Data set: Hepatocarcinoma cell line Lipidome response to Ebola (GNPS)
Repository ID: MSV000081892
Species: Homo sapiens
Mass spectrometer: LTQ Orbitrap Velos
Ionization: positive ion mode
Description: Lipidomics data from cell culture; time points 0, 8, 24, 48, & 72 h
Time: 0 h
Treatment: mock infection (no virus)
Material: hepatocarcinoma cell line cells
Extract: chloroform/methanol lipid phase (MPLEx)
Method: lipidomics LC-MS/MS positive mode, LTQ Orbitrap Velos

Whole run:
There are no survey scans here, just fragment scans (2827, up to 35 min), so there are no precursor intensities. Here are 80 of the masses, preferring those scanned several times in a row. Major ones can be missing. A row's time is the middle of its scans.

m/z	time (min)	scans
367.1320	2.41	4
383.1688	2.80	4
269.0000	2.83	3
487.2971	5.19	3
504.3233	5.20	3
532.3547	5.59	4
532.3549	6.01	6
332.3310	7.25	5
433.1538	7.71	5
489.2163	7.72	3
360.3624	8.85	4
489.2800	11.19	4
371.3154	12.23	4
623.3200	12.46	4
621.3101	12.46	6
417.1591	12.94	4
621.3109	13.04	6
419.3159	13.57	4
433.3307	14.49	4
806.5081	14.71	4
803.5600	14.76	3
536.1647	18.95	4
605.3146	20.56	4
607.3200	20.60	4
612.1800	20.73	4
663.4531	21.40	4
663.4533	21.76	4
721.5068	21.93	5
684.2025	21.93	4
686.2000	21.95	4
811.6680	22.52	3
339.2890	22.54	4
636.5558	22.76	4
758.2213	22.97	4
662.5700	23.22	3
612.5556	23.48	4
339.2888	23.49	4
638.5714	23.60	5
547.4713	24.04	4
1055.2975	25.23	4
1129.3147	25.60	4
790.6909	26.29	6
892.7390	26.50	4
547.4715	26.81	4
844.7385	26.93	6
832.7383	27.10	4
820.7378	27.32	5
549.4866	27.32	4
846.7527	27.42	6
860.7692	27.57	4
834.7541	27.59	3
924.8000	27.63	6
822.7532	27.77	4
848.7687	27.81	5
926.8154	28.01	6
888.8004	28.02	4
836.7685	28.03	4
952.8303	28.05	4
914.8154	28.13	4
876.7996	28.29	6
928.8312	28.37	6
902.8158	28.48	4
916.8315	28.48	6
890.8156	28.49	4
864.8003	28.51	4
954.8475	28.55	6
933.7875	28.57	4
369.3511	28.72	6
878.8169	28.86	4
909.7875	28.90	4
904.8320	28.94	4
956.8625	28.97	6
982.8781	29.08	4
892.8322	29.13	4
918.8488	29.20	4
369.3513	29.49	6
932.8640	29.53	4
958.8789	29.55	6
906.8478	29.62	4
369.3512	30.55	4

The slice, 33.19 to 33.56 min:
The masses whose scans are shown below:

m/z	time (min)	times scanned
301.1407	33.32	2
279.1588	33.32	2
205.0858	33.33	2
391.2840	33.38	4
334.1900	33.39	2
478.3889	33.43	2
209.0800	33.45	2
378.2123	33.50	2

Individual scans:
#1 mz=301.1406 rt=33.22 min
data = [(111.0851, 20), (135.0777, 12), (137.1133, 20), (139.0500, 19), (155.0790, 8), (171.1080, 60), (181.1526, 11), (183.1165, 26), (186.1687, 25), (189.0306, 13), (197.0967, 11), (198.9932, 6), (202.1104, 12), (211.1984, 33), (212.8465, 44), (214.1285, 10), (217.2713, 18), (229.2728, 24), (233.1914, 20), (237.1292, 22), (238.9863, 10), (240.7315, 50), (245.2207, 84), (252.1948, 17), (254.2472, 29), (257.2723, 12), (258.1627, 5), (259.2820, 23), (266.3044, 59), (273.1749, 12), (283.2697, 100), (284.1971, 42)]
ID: Composition C16H22NaO4+; not identified further. Another ion of the same compound would help confirm this.

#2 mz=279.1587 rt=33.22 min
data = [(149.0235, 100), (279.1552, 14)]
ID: Ion C16H23O4+, likely [M+H]+ of C16H22O4; structure open. Confidence 0.82. Likely class: Benzene and substituted derivatives.
Peak formulas, by exact mass: 149.0235 C8H5O3+
Ranked candidates for C16H22O4 [M+H]+: Octyl hydrogen phthalate, CCCCCCCCOC(=O)c1ccccc1C(=O)O, p=0.26; Dibutyl phthalate, CCCCOC(=O)c1ccccc1C(=O)OCCCC, p=0.08; Diisobutyl phthalate, CC(C)COC(=O)c1ccccc1C(=O)OCC(C)C, p=0.07; none of these, p=0.59

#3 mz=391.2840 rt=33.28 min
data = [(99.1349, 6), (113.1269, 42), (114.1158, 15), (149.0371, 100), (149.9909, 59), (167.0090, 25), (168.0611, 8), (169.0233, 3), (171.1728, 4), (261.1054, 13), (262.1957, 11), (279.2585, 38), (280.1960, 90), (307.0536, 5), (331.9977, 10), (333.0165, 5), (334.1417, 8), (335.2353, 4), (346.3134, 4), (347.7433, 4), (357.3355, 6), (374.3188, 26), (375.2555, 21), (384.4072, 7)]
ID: Ion formula probably C24H39O4+. This scan alone may not settle the call. Much of the strong signal is not assigned to this ion.

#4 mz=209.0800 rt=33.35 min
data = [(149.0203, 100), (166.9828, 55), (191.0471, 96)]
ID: Ion formula probably C11H13O4+. This scan alone may not settle the call. Much of the strong signal is not assigned to this ion.

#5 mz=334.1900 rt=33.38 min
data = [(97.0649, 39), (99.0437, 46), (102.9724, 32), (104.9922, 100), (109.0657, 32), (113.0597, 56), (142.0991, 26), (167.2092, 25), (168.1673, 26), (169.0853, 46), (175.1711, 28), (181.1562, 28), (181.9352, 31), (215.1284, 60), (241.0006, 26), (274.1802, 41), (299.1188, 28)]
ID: Small ions: 113.0597 C6H9O2+, 97.0649 C6H9O+.

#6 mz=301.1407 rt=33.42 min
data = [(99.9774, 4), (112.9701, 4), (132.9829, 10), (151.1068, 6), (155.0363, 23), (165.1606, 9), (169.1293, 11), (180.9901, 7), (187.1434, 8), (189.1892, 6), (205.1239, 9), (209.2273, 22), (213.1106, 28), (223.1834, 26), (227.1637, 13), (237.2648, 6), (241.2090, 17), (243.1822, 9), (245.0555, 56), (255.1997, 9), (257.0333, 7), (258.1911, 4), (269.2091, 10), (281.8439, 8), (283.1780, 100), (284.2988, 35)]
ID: Composition C16H22NaO4+; not identified further. Another ion of the same compound would help confirm this.

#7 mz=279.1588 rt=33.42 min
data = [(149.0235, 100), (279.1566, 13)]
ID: Ion C16H23O4+, likely [M+H]+ of C16H22O4; structure open. Confidence 0.77. Likely class: Benzene and substituted derivatives.
Peak formulas, by exact mass: 279.1566 C16H23O4+ precursor; 149.0235 C8H5O3+
Ranked candidates for C16H22O4 [M+H]+: Dibutyl phthalate, CCCCOC(=O)c1ccccc1C(=O)OCCCC, p=0.27; Diisobutyl phthalate, CC(C)COC(=O)c1ccccc1C(=O)OCC(C)C, p=0.07; Octyl hydrogen phthalate, CCCCCCCCOC(=O)c1ccccc1C(=O)O, p=0.07; none of these, p=0.59

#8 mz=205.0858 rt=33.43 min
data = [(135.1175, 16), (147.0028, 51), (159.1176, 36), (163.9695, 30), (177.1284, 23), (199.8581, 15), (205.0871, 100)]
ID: Composition C12H13O3+; not identified further. This scan alone may not settle the call.

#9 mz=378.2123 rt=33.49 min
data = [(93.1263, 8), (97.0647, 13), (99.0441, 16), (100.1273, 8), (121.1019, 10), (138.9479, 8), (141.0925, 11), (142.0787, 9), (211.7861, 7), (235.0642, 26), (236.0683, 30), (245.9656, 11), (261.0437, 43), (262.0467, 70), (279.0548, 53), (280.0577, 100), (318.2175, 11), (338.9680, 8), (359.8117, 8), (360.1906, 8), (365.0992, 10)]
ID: Ion formula probably C17H32NO8+. The call may need more than this one scan.

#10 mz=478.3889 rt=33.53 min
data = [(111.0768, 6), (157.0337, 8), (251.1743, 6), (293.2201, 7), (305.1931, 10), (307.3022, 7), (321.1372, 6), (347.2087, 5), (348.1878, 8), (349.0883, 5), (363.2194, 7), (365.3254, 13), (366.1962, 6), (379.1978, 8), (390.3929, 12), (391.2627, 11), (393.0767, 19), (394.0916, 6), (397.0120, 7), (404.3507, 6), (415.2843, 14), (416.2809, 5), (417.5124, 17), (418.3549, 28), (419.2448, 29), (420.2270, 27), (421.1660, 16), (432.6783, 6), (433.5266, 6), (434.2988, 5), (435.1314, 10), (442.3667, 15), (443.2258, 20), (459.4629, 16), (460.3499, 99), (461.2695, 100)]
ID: Ion formula probably C29H52NO4+. Much of the strong signal is not assigned to this ion.

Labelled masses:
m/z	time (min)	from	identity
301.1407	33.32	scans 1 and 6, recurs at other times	probably C16H22NaO4+ (perhaps background, or a peak's tail)
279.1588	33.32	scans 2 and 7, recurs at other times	probably C16H22O4 [M+H]+ (perhaps background, or a peak's tail)
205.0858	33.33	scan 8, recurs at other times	probably C12H13O3+ (perhaps background, or a peak's tail)
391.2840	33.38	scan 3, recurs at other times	tentatively C24H39O4+ (the spectrum may be mixed) (perhaps background, or a peak's tail)
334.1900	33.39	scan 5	not assigned
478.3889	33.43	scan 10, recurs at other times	tentatively C29H52NO4+ (the spectrum may be mixed) (perhaps background, or a peak's tail)
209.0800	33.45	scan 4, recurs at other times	tentatively C11H13O4+ (the spectrum may be mixed) (perhaps background, or a peak's tail)
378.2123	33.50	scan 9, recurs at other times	tentatively C17H32NO8+ (perhaps background, or a peak's tail)